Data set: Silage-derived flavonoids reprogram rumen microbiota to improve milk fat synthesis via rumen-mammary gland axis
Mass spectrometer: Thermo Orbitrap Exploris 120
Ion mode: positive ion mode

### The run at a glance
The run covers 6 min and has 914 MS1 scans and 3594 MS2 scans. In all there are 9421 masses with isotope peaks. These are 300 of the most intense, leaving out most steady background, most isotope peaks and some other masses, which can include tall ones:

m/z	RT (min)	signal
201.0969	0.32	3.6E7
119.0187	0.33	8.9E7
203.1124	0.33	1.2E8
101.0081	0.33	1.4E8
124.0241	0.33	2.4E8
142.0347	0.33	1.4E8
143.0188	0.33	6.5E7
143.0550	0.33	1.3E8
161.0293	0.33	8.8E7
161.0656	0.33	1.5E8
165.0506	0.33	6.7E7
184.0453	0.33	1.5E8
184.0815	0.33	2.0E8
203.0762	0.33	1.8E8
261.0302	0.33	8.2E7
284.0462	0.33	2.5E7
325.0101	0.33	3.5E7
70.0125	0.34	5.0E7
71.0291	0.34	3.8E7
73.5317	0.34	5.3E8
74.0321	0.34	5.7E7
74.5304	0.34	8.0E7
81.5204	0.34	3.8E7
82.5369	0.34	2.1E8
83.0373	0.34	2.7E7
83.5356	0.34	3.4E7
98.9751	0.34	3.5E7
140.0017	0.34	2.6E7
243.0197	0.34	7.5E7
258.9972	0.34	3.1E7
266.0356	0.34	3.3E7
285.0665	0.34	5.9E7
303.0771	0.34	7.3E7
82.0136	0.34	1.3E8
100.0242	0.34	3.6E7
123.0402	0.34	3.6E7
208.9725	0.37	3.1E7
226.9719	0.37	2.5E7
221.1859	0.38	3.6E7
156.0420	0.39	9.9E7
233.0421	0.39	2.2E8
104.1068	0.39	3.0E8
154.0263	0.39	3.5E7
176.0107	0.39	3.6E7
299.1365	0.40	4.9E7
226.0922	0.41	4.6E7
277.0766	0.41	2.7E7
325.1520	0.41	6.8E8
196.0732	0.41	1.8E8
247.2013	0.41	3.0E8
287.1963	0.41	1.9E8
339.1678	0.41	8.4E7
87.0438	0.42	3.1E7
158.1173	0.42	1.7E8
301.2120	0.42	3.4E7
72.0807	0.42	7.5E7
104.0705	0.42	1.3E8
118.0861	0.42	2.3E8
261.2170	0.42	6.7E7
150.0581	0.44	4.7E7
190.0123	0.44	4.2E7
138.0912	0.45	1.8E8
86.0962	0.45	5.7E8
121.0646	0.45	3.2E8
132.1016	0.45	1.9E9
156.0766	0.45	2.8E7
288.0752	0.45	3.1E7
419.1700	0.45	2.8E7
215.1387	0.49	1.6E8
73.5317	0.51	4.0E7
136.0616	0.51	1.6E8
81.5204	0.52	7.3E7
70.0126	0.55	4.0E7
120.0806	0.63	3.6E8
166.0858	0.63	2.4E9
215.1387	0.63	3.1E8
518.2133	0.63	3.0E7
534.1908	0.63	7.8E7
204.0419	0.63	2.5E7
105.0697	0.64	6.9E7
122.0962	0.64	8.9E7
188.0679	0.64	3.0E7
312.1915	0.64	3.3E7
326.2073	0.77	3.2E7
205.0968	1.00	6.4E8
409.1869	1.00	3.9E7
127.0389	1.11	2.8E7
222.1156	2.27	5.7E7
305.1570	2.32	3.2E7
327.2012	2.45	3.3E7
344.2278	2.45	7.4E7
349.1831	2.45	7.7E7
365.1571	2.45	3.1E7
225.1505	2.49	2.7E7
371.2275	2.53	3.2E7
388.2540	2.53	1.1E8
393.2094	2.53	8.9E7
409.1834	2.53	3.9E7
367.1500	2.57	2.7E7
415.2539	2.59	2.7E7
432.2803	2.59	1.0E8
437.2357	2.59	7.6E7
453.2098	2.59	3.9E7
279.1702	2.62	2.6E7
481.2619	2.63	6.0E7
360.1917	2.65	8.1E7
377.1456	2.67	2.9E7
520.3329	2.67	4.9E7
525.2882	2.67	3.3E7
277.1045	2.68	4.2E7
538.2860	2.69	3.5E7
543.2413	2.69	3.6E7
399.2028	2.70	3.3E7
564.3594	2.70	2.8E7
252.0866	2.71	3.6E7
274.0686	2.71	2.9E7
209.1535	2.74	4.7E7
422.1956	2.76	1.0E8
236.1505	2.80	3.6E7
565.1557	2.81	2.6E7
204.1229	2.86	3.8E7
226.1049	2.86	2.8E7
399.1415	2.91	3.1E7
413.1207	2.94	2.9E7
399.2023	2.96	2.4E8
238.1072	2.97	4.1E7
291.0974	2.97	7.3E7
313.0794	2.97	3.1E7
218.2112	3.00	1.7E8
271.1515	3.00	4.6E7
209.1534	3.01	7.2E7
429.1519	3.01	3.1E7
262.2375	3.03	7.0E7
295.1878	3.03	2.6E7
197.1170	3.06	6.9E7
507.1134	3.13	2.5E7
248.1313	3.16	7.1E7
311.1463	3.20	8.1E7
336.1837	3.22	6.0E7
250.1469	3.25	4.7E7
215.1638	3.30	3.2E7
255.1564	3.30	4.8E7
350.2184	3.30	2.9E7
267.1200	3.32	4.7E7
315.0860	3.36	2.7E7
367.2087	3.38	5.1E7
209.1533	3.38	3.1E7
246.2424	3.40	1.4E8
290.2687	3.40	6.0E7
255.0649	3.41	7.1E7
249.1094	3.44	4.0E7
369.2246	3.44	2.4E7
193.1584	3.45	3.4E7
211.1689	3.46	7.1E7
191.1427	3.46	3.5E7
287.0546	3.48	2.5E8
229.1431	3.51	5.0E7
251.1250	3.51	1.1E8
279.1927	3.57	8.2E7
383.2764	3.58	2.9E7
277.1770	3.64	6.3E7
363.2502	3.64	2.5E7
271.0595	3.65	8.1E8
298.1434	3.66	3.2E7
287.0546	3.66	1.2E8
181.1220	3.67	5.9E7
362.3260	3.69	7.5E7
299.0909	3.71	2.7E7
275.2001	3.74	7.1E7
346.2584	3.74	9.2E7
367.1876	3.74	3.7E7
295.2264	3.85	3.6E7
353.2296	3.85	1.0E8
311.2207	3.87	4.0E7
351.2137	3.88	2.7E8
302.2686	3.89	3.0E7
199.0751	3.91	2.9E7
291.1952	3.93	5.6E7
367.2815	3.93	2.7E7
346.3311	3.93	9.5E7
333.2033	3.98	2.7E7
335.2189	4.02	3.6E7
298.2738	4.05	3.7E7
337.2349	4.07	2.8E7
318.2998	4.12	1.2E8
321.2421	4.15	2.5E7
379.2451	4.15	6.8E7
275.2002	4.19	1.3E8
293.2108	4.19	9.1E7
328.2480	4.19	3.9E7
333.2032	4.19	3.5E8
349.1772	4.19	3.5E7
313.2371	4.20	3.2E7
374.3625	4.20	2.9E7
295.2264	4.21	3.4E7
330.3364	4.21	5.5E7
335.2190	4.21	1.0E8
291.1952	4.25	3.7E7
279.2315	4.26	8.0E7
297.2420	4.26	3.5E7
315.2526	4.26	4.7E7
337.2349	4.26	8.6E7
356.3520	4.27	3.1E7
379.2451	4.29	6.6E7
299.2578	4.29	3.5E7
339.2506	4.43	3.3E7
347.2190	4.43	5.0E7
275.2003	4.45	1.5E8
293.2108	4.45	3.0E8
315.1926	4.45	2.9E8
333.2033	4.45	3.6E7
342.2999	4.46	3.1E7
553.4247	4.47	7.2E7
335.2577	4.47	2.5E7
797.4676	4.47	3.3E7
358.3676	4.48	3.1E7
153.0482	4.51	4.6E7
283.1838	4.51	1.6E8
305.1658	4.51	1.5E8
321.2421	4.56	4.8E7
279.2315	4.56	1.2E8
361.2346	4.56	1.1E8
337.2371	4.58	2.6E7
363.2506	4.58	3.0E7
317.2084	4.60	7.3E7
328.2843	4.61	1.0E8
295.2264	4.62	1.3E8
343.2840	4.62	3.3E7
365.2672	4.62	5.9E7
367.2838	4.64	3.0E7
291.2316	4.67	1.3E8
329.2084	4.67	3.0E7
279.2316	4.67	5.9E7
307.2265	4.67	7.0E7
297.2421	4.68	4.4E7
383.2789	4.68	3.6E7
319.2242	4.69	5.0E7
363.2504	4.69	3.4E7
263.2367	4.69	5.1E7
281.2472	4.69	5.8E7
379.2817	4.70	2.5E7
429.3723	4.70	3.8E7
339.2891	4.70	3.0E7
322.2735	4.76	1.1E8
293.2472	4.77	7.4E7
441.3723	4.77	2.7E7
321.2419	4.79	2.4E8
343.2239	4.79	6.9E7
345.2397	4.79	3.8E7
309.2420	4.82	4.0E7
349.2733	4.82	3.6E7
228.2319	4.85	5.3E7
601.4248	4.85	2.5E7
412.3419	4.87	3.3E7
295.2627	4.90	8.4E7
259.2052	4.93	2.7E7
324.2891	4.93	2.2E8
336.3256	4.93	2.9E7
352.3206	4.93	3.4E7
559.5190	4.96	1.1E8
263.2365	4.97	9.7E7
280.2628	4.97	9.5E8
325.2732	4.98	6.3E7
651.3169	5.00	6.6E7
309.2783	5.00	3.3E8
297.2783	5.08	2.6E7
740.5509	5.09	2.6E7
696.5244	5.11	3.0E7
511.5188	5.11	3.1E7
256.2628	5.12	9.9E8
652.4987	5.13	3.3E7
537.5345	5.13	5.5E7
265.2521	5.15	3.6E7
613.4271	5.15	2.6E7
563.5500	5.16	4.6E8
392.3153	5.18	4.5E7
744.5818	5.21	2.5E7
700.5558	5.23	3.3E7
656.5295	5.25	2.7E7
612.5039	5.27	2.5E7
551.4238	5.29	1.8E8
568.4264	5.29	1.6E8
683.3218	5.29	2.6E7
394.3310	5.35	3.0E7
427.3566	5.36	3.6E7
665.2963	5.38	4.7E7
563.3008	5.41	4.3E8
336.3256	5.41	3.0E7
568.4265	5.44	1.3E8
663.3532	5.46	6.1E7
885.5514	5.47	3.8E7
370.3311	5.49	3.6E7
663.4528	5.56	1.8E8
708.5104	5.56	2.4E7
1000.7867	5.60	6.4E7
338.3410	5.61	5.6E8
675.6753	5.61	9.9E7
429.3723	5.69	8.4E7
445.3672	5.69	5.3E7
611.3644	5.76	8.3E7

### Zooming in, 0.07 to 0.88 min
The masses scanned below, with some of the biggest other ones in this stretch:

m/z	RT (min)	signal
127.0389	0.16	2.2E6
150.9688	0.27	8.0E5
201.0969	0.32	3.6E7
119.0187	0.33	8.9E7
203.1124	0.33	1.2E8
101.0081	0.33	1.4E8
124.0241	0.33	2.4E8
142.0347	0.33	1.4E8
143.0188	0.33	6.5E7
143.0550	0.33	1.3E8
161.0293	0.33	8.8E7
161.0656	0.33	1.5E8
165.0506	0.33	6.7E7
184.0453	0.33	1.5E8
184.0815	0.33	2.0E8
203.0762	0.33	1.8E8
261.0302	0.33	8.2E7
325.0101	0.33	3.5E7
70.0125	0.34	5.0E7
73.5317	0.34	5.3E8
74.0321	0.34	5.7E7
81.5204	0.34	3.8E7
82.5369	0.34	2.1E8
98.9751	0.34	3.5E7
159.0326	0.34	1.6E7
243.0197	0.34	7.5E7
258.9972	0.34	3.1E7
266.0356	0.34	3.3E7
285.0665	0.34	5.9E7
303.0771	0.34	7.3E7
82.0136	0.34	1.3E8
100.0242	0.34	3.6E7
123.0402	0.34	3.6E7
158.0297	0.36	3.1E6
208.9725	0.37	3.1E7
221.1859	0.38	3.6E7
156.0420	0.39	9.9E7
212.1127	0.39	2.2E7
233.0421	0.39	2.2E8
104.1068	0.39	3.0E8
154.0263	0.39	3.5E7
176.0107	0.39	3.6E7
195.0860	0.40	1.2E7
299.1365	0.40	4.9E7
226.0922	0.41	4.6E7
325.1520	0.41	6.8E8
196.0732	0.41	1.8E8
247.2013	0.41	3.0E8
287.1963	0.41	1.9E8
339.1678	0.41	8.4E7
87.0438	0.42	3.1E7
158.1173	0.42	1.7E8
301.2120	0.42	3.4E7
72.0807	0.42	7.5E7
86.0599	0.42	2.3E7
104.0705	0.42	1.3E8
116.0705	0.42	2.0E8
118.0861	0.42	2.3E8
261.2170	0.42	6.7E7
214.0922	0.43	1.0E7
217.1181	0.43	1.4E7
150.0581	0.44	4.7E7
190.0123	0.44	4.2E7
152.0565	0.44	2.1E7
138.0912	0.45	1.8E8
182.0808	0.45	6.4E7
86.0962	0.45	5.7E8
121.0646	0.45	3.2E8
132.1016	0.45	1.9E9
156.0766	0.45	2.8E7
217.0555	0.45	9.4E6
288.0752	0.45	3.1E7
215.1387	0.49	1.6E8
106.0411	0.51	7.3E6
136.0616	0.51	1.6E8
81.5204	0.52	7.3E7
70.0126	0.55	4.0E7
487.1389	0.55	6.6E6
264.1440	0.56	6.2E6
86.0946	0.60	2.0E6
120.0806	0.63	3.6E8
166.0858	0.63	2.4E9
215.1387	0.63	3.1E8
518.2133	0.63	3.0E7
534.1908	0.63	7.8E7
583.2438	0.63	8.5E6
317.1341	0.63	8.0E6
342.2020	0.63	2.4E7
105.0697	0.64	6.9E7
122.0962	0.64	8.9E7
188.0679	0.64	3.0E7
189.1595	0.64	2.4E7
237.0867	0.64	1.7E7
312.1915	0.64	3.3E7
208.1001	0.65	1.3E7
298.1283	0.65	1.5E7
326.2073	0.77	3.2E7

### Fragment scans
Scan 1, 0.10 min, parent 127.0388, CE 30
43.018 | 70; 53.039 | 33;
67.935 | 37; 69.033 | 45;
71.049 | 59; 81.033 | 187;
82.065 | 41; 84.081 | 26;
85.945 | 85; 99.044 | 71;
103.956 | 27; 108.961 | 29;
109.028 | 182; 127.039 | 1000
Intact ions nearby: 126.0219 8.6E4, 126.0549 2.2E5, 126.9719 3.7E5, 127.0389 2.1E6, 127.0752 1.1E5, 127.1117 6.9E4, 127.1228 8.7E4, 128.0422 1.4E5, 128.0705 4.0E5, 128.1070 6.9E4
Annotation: Neutral losses: H2O to 109.028, CO to 99.044, CH2O2 to 81.033, C2H2O3 to 53.039. Small ions: 109.028 C6H5O2+, 99.044 C5H7O2+, 81.033 C5H5O+, 71.049 C4H7O+, 69.033 C4H5O+, 53.039 C4H5+, 43.018 C2H3O+. Formula: undetermined. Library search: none.

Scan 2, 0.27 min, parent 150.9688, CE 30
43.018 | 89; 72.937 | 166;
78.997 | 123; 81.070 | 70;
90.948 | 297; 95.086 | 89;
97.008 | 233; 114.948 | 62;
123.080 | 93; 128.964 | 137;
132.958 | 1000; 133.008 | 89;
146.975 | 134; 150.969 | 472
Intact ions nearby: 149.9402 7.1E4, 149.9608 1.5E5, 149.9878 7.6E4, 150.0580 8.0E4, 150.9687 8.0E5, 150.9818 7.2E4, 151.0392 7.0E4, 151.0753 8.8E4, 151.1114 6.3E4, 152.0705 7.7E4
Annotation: Reads as iron adduct ion (FeC3H6NONa+). Confidence 0.94.

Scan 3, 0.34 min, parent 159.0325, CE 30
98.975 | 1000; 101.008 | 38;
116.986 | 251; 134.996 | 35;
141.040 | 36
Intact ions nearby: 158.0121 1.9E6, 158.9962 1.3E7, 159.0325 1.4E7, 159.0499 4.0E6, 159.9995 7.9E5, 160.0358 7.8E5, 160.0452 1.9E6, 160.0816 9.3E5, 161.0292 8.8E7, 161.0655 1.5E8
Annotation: Likely inorganic or metal-containing ion. Confidence 0.80. The spectrum may be mixed.

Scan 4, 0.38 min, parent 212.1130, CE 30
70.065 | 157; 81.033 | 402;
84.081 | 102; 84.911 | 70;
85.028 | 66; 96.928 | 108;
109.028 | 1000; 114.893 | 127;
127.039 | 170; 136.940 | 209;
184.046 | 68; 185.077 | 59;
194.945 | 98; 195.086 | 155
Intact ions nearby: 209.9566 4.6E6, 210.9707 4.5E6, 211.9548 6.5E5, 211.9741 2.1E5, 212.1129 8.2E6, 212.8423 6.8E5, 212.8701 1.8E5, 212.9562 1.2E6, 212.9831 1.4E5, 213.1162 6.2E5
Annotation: [M+NH4]+ of C7H14O6; a weak lead is Quebrachitol, COC1C(O)C(O)C(O)C(O)C1O or something close to it. Confidence 0.64. Likely class: Organooxygen compounds.
Peak assignments: 81.033 = C5H5O+; 85.028 = C4H5O2+; 109.028 = C6H5O2+; 127.039 = C6H7O3+; 195.086 = C7H15O6+ loss of NH3

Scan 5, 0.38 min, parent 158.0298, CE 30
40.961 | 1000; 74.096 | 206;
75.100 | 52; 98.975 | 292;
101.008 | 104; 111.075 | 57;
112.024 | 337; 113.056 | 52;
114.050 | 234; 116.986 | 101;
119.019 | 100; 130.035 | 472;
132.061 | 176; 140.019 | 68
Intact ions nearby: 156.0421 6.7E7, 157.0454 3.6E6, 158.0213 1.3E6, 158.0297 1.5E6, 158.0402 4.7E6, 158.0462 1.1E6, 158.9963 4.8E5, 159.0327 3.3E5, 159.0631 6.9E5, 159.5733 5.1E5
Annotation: Neutral losses: CO to 130.035, CH2O2 to 112.024. Formula: undetermined. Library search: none. The spectrum may be mixed.

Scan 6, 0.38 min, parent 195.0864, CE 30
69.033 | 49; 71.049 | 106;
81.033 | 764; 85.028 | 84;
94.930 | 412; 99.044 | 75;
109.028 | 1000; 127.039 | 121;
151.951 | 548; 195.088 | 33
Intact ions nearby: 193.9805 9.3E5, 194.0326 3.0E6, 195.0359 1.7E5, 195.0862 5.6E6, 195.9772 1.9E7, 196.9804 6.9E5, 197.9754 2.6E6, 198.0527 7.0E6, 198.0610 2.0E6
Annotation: Comes out with scan 4, and together they fit one molecule, C7H14O6, as [M+NH4]+ there and [M+H]+ here. [M+H]+ of C7H14O6; a weak lead is Quebrachitol, COC1C(O)C(O)C(O)C(O)C1O or something close to it. Confidence 0.56. Likely class: Organooxygen compounds.
Peak assignments: 69.033 = C4H5O+; 71.049 = C4H7O+; 81.033 = C5H5O+; 85.028 = C4H5O2+; 99.044 = C5H7O2+; 109.028 = C6H5O2+; 127.039 = C6H7O3+; 195.088 = C7H15O6+ (precursor)

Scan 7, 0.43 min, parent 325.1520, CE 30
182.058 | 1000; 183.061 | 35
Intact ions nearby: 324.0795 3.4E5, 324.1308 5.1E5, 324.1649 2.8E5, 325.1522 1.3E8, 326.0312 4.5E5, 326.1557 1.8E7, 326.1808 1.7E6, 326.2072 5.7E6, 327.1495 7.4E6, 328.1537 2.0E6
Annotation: Composition C14H26KN2O4+; not identified further. Another ion of the same compound would help confirm this. Confidence 0.97.
Peak assignments: 182.058 = C7H13KNO2+

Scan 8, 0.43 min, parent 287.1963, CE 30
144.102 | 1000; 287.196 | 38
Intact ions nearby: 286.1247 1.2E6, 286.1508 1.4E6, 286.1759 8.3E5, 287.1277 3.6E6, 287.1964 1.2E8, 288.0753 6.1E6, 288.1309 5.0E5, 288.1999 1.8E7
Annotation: Composition C14H27N2O4+; not identified further. Confidence 0.98.
Peak assignments: 144.102 = C7H14NO2+; 287.196 = C14H27N2O4+ (precursor)

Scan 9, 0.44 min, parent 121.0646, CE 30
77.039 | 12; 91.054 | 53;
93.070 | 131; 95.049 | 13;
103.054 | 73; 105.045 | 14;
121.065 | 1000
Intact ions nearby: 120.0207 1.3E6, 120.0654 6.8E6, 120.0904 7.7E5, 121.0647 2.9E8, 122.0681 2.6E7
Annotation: Composition C8H9O+; not identified further. Confidence 1.00.
Peak assignments: 77.039 = C6H5+ loss of C2H4O; 91.054 = C7H7+ loss of CH2O; 93.070 = C7H9+ loss of CO; 95.049 = C6H7O+ loss of C2H2; 103.054 = C8H7+ loss of H2O; 121.065 = C8H9O+ (precursor)

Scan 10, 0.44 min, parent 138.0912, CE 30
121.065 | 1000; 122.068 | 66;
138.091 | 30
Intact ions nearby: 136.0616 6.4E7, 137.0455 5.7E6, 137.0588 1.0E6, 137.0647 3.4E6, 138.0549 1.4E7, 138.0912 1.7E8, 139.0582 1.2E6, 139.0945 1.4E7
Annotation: Composition C8H12NO+; not identified further. Confidence 1.00.
Peak assignments: 121.065 = C8H9O+ loss of NH3; 138.091 = C8H12NO+ (precursor)

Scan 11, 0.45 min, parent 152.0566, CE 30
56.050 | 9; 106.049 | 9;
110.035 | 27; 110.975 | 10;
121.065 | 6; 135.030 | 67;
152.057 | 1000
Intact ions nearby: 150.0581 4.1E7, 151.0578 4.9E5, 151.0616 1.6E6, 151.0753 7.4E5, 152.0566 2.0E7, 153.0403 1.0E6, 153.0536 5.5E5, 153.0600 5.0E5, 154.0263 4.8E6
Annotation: Composition C5H6N5O+; not identified further. Confidence 1.00.
Peak assignments: 56.050 = C3H6N+ loss of C2N4O; 110.035 = C4H4N3O+ loss of CH2N2; 135.030 = C5H3N4O+ loss of NH3; 152.057 = C5H6N5O+ (precursor)

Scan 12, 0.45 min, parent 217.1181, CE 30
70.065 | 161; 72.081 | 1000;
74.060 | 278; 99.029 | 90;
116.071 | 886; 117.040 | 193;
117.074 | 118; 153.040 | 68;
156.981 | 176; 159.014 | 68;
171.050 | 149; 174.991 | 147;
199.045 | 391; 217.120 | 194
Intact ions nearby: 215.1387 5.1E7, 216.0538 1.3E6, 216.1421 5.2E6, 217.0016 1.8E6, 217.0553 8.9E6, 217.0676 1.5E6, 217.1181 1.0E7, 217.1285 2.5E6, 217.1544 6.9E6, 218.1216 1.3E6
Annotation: C9H17N2O4+; most likely C9H16N2O4 as [M+H]+. No structure assigned. Confidence 0.99. Likely class: Carboxylic acids and derivatives.
Peak assignments: 70.065 = C4H8N+; 72.081 = C4H10N+; 74.060 = C3H8NO+; 116.071 = C5H10NO2+; 217.120 = C9H17N2O4+ (precursor)

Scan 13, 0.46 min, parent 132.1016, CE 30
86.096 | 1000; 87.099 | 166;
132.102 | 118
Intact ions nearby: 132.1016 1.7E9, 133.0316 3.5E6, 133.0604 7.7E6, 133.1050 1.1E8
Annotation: Composition C6H14NO2+; not identified further. Confidence 1.00.
Peak assignments: 86.096 = C5H12N+ loss of CH2O2; 132.102 = C6H14NO2+ (precursor)

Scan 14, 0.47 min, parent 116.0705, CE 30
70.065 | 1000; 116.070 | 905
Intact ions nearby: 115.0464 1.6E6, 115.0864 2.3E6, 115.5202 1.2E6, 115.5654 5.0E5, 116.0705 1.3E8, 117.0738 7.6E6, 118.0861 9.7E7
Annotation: Composition C5H10NO2+; not identified further. Confidence 1.00. Likely class: Carboxylic acids and derivatives. May be an in-source fragment.
Peak assignments: 70.065 = C4H8N+ loss of CH2O2; 116.070 = C5H10NO2+ (precursor)

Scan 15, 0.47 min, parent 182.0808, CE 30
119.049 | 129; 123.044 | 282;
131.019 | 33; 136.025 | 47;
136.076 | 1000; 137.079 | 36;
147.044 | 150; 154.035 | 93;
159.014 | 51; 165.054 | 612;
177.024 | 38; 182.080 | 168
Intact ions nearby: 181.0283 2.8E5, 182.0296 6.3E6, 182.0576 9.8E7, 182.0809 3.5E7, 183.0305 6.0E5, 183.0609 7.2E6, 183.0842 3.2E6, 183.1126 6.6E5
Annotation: C9H11NO3, seen as [M+H]+. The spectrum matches Tyrosine, NC(Cc1ccc(O)cc1)C(=O)O (MSI level 2).
Peak assignments: 119.049 = C8H7O+ loss of CH5NO2; 123.044 = C7H7O2+ loss of C2H5NO; 136.076 = C8H10NO+ loss of CH2O2; 147.044 = C9H7O2+ loss of H2O + NH3; 165.054 = C9H9O3+ loss of NH3; 182.080 = C9H12NO3+ (precursor)

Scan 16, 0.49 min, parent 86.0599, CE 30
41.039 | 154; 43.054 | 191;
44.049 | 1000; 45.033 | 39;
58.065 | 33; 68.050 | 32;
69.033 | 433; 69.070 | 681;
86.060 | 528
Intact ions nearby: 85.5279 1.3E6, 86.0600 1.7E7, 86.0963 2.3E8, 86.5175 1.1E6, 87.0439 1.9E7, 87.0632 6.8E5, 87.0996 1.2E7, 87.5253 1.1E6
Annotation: C4H8NO+; most likely C4H7NO as [M+H]+. No structure assigned. Confidence 0.98.
Peak assignments: 41.039 = C3H5+ loss of CH3NO; 43.054 = C3H7+ loss of HNCO; 44.049 = C2H6N+ loss of C2H2O; 69.033 = C4H5O+ loss of NH3; 86.060 = C4H8NO+ (precursor)

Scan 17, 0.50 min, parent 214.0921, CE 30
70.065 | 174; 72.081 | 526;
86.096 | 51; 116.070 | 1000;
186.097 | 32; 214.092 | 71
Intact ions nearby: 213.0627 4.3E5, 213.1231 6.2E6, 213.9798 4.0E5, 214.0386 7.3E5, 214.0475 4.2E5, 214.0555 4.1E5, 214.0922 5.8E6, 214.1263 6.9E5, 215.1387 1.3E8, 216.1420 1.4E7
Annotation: Level 4: C6H16NO7+.
Peak assignments: 70.065 = C4H8N+; 72.081 = C4H10N+; 116.070 = C5H10NO2+; 214.092 = C6H16NO7+ (precursor)

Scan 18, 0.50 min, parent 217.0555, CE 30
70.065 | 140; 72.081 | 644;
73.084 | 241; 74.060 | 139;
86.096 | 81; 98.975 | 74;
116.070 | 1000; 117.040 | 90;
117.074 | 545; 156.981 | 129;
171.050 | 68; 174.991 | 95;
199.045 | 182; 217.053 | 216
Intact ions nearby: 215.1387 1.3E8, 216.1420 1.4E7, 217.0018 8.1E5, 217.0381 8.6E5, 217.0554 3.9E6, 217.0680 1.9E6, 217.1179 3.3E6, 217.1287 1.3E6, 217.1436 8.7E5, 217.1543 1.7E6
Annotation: Formula: undetermined. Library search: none. The spectrum may be mixed.

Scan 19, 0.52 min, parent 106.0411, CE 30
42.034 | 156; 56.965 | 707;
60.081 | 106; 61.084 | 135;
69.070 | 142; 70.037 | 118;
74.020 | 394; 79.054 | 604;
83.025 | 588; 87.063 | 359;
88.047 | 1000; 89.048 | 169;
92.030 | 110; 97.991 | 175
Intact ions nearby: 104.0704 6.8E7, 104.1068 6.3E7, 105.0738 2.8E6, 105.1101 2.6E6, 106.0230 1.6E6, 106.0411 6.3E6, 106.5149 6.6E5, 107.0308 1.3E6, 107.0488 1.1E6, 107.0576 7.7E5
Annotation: Small ions: 42.034 C2H4N+. Formula: undetermined. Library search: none.

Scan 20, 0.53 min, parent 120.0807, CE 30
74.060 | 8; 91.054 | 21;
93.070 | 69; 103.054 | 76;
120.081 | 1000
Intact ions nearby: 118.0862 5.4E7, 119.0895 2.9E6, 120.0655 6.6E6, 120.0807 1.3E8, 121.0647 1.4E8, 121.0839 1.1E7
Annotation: Composition C8H10N+; not identified further. May be an in-source fragment. Confidence 1.00.
Peak assignments: 91.054 = C7H7+ loss of CH3N; 93.070 = C7H9+ loss of HCN; 103.054 = C8H7+ loss of NH3; 120.081 = C8H10N+ (precursor)

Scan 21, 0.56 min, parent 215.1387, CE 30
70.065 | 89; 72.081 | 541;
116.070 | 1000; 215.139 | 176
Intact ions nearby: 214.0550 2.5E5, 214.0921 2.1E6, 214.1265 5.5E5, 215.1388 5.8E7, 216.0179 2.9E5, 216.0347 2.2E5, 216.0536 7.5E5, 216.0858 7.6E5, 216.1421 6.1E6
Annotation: Putatively Valylproline (C10H18N2O3, [M+H]+): CC(C)C(N)C(=O)N1CCCC1C(=O)O No standard was run, so an isomer is possible.
Peak assignments: 70.065 = C4H8N+ pyrrolinium (proline/pyrrolidine immonium); 72.081 = C4H10N+ valine immonium; 116.070 = C5H10NO2+ from *N1CCCC1C(=O)O; 215.139 = C10H19N2O3+ (precursor)

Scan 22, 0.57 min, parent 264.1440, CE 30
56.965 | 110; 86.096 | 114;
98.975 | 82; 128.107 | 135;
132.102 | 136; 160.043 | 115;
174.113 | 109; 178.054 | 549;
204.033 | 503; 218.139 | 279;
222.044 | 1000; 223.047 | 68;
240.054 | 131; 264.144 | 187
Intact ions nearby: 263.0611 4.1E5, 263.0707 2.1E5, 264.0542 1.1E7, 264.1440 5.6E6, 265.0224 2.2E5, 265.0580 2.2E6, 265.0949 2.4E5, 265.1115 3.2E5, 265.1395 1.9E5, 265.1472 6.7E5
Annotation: Small ions: 174.113 C8H16NO3+, 132.102 C6H14NO2+, 128.107 C7H14NO+, 86.096 C5H12N+. Formula: undetermined. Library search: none. The spectrum may be mixed.

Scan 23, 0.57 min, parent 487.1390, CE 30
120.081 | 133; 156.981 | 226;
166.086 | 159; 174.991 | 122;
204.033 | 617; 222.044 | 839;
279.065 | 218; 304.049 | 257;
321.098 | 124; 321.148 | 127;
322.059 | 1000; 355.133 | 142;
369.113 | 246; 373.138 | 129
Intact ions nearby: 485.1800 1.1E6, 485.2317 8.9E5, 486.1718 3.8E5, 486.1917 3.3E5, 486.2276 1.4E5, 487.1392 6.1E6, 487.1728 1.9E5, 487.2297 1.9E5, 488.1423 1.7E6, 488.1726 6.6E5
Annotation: Small ions: 120.081 C8H10N+. Formula: undetermined. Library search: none.

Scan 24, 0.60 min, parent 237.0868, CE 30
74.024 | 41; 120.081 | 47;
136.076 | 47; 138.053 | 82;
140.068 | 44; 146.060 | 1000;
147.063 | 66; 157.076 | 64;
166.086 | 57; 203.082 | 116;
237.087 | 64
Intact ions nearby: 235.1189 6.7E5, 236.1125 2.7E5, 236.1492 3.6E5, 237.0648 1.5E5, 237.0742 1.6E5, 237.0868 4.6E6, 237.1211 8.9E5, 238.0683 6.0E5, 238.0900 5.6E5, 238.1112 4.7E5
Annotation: C11H13N2O4+; most likely C11H12N2O4 as [M+H]+. No structure assigned. Confidence 0.93.
Possible structures for C11H12N2O4 [M+H]+ (probability): O=C(O)C1CC2(OO)c3ccccc3NC2N1 22%; NC(CC12OOC1Nc1ccccc12)C(=O)O 11%; Formylkynurenine, NC(CC(=O)c1ccccc1NC=O)C(=O)O 8%; O=C(O)C1CC2c3ccccc3N(O)C2(O)N1 7%; 2-amino-3-[(3S)-3-hydroperoxyindol-3-yl]propanoic acid, NC(CC1(OO)C=Nc2ccccc21)C(=O)O 6%; other 46%
Peak assignments: 74.024 = C2H4NO2+; 120.081 = C8H10N+; 136.076 = C8H10NO+; 146.060 = C9H8NO+ loss of C2H5NO3; 157.076 = C10H9N2+ loss of CH4O4; 166.086 = C9H12NO2+ loss of C2HNO2; 237.087 = C11H13N2O4+ (precursor)

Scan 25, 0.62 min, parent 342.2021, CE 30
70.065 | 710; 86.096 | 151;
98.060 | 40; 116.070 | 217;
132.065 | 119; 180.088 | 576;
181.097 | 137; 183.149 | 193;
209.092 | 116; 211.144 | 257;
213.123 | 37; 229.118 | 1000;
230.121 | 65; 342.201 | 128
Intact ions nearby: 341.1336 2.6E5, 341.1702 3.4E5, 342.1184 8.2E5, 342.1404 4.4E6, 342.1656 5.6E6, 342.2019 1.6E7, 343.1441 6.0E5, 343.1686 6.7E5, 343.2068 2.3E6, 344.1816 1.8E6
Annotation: C16H28N3O5+; most likely C16H27N3O5 as [M+H]+. No structure assigned. Confidence 1.00. Likely class: Carboxylic acids and derivatives.
Possible structures for C16H27N3O5 [M+H]+ (probability): CC(C)CC(N)C(=O)N1CCCC1C(=O)N1CC(O)CC1C(=O)O 9%; CCC(C)C(N)C(=O)N1CCCC1C(=O)N1CC(O)CC1C(=O)O (in silico) 3%; other 88%
Peak assignments: 70.065 = C4H8N+; 86.096 = C5H12N+; 98.060 = C5H8NO+; 116.070 = C5H10NO2+; 132.065 = C5H10NO3+; 181.097 = C9H13N2O2+; 183.149 = C10H19N2O+; 209.092 = C10H13N2O3+; 211.144 = C11H19N2O2+; 229.118 = C10H17N2O4+; 342.201 = C16H28N3O5+ (precursor)

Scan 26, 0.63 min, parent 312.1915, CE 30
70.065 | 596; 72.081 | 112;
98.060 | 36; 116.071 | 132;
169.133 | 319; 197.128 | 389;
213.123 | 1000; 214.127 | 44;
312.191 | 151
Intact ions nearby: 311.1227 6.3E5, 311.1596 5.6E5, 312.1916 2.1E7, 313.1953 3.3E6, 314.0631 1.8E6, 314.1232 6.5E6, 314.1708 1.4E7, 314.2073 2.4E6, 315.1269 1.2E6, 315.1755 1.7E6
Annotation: [M+H]+ of Val-pro-pro (C15H25N3O4); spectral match. CC(C)C(N)C(=O)N1CCCC1C(=O)N1CCCC1C(=O)O Regioisomers cannot be ruled out by MS2.
Peak assignments: 70.065 = C4H8N+ pyrrolinium (proline/pyrrolidine immonium); 72.081 = C4H10N+ valine immonium; 116.071 = C5H10NO2+ from *N1CCCC1C(=O)O; 169.133 = C9H17N2O+ from *C1CCCN1C(=O)C(N)C(C)C; 197.128 = C10H17N2O2+ from *C(=O)C1CCCN1C(=O)C(N)C(C)C; 213.123 = C10H17N2O3+ from *N1CCCC1C(=O)N1CCCC1C(=O)O; 312.191 = C15H26N3O4+ (precursor)

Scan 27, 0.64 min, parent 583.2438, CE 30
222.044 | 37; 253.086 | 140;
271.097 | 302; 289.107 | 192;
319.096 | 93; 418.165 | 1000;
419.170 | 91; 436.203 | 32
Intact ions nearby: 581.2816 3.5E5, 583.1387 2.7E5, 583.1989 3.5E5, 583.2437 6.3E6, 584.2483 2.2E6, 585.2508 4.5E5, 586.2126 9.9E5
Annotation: Tentative composition C34H35N2O7+. Confidence 0.55.
Possible structures for C34H34N2O7 [M+H]+ (probability): CCOC(=O)Cn1c(CNCC(=O)c2ccc(OC)cc2)c(C2=CCCc3c(OC)cccc32)c2ccc(C(=O)O)cc21 7%; CCOC(=O)Cn1c(CN(C)C(=O)c2ccc(OC)cc2)c(C2=CCCc3c(OC)cccc32)c2ccc(C(=O)O)cc21 4%; other 89%
Peak assignments: 253.086 = C16H13O3+; 271.097 = C16H15O4+; 289.107 = C16H17O5+; 319.096 = C20H15O4+; 418.165 = C25H24NO5+

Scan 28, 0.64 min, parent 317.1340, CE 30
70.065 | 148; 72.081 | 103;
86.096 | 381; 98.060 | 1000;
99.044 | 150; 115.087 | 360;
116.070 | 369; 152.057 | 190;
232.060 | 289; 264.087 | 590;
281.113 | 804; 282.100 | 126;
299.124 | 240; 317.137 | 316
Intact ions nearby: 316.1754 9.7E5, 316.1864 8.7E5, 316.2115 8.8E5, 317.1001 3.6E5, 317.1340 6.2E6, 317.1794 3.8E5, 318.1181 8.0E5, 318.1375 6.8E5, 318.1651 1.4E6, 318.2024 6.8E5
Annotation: C13H21N2O7+; most likely C13H20N2O7 as [M+H]+. No structure assigned. Confidence 0.96.
Peak assignments: 70.065 = C4H8N+; 72.081 = C4H10N+; 86.096 = C5H12N+; 98.060 = C5H8NO+; 99.044 = C5H7O2+; 115.087 = C5H11N2O+; 116.070 = C5H10NO2+; 232.060 = C12H10NO4+; 264.087 = C13H14NO5+ loss of 2 H2O + NH3; 281.113 = C13H17N2O5+ loss of 2 H2O; 299.124 = C13H19N2O6+ loss of H2O; 317.137 = C13H21N2O7+ (precursor)

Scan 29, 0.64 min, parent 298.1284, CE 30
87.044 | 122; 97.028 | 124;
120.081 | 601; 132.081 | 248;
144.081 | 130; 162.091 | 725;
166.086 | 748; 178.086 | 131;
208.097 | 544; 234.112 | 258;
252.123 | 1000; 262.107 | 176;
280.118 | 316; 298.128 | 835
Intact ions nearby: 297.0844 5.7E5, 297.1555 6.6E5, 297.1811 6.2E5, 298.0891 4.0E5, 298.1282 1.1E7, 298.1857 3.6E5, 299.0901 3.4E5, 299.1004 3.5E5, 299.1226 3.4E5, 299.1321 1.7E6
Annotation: C14H20NO6+; most likely C14H19NO6 as [M+H]+. No structure assigned. Confidence 0.98.
Possible structures for C14H19NO6 [M+H]+ (probability): O=C(O)C(Cc1ccccc1)NC1OC(CO)C(O)C1O 11%; O=C(O)C(Cc1ccccc1)NC1OCC(O)C(O)C1O (in silico) 6%; O=C(O)C(Cc1ccccc1)NCC1(O)OCC(O)C1O 4%; O=C(O)C(Cc1ccccc1)NCC(=O)C(O)C(O)CO 4%; other 75%
Peak assignments: 87.044 = C4H7O2+; 97.028 = C5H5O2+; 120.081 = C8H10N+; 132.081 = C9H10N+; 144.081 = C10H10N+; 162.091 = C10H12NO+; 166.086 = C9H12NO2+; 178.086 = C10H12NO2+; 208.097 = C11H14NO3+ loss of C3H6O3; 234.112 = C13H16NO3+ loss of CH2O2 + H2O; 252.123 = C13H18NO4+ loss of CH2O2; 262.107 = C14H16NO4+ loss of 2 H2O; 280.118 = C14H18NO5+ loss of H2O; 298.128 = C14H20NO6+ (precursor)

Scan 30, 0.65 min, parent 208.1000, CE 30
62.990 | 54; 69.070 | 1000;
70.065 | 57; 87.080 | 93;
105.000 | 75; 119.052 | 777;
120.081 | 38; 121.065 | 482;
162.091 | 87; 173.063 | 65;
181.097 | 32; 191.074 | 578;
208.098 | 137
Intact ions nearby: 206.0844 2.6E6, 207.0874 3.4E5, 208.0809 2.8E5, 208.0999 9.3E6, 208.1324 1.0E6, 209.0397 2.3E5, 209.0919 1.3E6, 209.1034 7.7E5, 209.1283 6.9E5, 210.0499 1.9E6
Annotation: Composition C8H18NO3S+; not identified further. Confidence 1.00. Likely class: Carboxylic acids and derivatives.
Peak assignments: 62.990 = CH3OS+; 69.070 = C5H9+; 70.065 = C4H8N+; 87.080 = C5H11O+; 105.000 = C3H5O2S+; 119.052 = C5H11OS+ loss of C3H7NO2; 121.065 = C8H9O+; 173.063 = C8H13O2S+ loss of H2O + NH3; 191.074 = C8H15O3S+ loss of NH3; 208.098 = C8H18NO3S+ (precursor)

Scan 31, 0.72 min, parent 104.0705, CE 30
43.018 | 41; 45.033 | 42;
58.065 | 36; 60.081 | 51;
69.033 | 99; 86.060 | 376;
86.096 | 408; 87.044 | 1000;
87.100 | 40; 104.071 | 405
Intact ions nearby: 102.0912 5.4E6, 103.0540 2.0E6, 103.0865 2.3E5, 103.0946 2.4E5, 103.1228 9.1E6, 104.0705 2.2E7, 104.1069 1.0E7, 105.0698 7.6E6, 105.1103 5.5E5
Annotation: Likely gamma-Aminobutyric acid, NCCCC(=O)O (C4H9NO2, [M+H]+). Confidence 0.83. Likely class: Carboxylic acids and derivatives.
Possible structures for C4H9NO2 [M+H]+ (probability): gamma-Aminobutyric acid, NCCCC(=O)O 83%; other 17%
Peak assignments: 43.018 = C2H3O+ loss of C2H7NO; 45.033 = C2H5O+ loss of C2H5NO; 60.081 = C3H10N+ loss of CO2; 69.033 = C4H5O+ loss of H2O + NH3; 86.060 = C4H8NO+ loss of H2O; 87.044 = C4H7O2+ loss of NH3; 104.071 = C4H10NO2+ (precursor)

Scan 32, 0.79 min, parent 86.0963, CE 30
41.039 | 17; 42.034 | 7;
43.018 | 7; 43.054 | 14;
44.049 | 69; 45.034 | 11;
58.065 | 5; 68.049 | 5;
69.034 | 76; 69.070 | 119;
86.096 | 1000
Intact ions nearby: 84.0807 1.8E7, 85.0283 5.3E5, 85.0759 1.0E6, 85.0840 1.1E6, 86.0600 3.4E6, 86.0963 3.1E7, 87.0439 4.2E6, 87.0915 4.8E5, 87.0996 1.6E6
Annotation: C5H12N+; most likely C5H11N as [M+H]+. No structure assigned. Confidence 0.77.
Possible structures for C5H11N [M+H]+ (probability): 3-methylbutan-1-imine, CC(C)CC=N 14%; Piperidine, C1CCNCC1 7%; 2-Methylpyrrolidine, CC1CCCN1 4%; other 75%
Peak assignments: 41.039 = C3H5+ loss of C2H7N; 42.034 = C2H4N+ loss of C3H8; 43.054 = C3H7+ loss of C2H5N; 44.049 = C2H6N+ loss of C3H6; 58.065 = C3H8N+ loss of C2H4; 69.070 = C5H9+ loss of NH3; 86.096 = C5H12N+ (precursor)

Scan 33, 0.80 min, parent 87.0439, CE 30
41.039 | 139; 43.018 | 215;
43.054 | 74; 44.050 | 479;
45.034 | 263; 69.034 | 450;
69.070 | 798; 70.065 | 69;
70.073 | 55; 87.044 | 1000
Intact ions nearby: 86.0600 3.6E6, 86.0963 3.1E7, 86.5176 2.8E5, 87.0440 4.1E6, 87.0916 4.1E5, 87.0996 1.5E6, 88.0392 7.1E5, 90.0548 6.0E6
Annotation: Comes out with scan 31, and together they fit one molecule, C4H9NO2, as [M+H]+ there and [M+H-NH3]+ here. That would make the ion C4H7O2+.

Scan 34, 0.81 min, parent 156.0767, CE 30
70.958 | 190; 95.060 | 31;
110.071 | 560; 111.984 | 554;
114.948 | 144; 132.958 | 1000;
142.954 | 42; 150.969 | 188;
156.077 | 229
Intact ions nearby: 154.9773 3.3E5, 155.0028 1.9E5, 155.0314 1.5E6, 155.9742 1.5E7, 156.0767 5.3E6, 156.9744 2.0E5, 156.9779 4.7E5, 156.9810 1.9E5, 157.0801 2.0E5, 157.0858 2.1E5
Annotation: Likely inorganic or metal-containing ion. Confidence 0.80. The spectrum may be mixed.

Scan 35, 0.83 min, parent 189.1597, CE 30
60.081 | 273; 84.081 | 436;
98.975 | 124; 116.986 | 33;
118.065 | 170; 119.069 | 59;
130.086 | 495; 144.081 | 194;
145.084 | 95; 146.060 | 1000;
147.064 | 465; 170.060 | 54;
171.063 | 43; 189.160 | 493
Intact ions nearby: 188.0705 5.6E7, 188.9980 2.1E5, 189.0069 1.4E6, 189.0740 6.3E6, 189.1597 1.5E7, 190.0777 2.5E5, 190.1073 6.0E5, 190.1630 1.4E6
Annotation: Composition C9H21N2O2+; not identified further.

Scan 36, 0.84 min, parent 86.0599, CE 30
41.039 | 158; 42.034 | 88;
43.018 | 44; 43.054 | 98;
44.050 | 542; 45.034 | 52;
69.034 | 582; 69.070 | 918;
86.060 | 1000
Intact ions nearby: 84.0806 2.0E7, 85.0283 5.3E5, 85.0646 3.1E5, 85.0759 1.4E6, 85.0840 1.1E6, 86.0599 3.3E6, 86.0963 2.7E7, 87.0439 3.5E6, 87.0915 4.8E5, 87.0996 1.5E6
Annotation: C4H8NO+; most likely C4H7NO as [M+H]+. No structure assigned. Confidence 0.97. The spectrum may be mixed.
Peak assignments: 41.039 = C3H5+ loss of CH3NO; 42.034 = C2H4N+ loss of C2H4O; 43.018 = C2H3O+ loss of C2H5N; 43.054 = C3H7+ loss of HNCO; 44.050 = C2H6N+ loss of C2H2O; 45.034 = C2H5O+ loss of C2H3N; 69.034 = C4H5O+ loss of NH3; 86.060 = C4H8NO+ (precursor)

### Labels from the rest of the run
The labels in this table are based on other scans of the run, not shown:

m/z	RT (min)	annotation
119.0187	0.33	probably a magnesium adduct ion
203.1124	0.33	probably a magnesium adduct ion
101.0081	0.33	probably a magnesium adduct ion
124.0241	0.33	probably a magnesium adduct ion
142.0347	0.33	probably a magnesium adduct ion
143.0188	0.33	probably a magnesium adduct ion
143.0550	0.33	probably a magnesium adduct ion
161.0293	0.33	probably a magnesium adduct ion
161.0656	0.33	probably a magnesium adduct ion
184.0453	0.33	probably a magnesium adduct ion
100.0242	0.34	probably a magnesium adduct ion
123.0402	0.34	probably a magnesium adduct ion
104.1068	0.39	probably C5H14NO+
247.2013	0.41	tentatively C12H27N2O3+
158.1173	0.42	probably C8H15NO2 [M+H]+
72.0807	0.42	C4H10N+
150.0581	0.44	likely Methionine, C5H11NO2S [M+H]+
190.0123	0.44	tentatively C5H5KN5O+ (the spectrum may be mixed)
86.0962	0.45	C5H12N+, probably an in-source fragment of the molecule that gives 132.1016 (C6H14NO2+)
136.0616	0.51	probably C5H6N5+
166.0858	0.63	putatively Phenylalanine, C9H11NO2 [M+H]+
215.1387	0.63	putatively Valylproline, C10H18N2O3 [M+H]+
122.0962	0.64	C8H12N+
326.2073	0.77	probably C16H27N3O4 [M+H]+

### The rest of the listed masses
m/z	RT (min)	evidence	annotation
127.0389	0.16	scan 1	not assigned
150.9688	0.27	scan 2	probably an iron adduct ion
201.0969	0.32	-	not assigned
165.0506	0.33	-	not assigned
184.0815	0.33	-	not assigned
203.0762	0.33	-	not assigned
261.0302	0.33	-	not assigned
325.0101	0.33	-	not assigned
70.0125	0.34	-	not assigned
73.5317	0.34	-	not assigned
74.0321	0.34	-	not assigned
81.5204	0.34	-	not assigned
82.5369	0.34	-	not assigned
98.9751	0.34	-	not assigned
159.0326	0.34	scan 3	probably an inorganic or metal-containing ion
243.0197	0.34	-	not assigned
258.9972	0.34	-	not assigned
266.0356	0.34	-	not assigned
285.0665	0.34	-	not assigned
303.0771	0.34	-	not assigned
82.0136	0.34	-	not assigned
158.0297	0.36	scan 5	not assigned
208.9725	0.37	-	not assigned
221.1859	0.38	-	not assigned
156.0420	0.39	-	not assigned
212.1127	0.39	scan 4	tentatively Quebrachitol or an isomer, C7H14O6 [M+NH4]+
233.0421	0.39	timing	probably [M+K]+ of the molecule that gives 212.1127 (tentatively Quebrachitol or an isomer)
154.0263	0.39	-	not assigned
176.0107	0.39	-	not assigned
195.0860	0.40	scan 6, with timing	probably [M+H]+ of the molecule that gives 212.1127 (tentatively Quebrachitol or an isomer)
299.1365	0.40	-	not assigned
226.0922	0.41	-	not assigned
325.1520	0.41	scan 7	probably C14H26KN2O4+
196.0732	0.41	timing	probably [M+K]+ of the molecule that gives 158.1173 (C8H15NO2)
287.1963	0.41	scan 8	C14H27N2O4+
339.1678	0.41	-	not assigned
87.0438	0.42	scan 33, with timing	probably [M+H-NH3]+ of the molecule that gives 104.0705 (likely gamma-Aminobutyric acid)
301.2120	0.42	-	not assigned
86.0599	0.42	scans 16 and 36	probably C4H7NO [M+H]+
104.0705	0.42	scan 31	likely gamma-Aminobutyric acid, C4H9NO2 [M+H]+
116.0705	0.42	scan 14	C5H10NO2+
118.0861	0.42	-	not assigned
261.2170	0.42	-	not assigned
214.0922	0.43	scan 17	C6H16NO7+
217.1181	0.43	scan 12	probably C9H16N2O4 [M+H]+
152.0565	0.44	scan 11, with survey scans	probably an isotope peak of 150.0581, and not the ion that its scan alone suggests
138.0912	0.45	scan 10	C8H12NO+
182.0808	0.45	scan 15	putatively Tyrosine, C9H11NO3 [M+H]+
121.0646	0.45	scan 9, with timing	C8H9O+, probably an in-source fragment of the molecule that gives 138.0912 (C8H12NO+)
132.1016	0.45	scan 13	C6H14NO2+
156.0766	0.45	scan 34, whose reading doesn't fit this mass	not assigned
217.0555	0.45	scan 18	not assigned
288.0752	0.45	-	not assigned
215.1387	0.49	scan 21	putatively Valylproline, C10H18N2O3 [M+H]+
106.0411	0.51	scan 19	not assigned
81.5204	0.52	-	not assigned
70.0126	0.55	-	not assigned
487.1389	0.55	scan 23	not assigned
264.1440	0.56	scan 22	not assigned
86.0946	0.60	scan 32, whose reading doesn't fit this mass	not assigned
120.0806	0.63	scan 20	C8H10N+
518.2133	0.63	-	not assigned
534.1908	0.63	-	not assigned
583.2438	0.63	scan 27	tentatively C34H35N2O7+
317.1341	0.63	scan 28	probably C13H20N2O7 [M+H]+
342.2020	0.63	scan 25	probably C16H27N3O5 [M+H]+
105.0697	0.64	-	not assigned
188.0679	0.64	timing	probably [M+Na]+ of the molecule that gives 166.0858 (putatively Phenylalanine)
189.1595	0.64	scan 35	probably C9H21N2O2+
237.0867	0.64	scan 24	probably C11H12N2O4 [M+H]+
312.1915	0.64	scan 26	putatively Val-pro-pro, C15H25N3O4 [M+H]+
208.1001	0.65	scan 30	C8H18NO3S+
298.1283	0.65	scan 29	probably C14H19NO6 [M+H]+

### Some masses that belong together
- At 0.39 min, 3 masses probably come from one molecule, tentatively Quebrachitol or an isomer (C7H14O6): 212.1127 [M+NH4]+, 195.0860 [M+H]+ and 233.0421 [M+K]+.
- At 0.42 min, 2 masses probably come from one molecule, C8H15NO2: 158.1173 [M+H]+ and 196.0732 [M+K]+.
- At 0.42 min, 2 masses probably come from one molecule, likely gamma-Aminobutyric acid (C4H9NO2): 104.0705 [M+H]+ and 87.0438 [M+H-NH3]+.
- At 0.63 min, 2 masses probably come from one molecule, putatively Phenylalanine (C9H11NO2): 166.0858 [M+H]+ and 188.0679 [M+Na]+.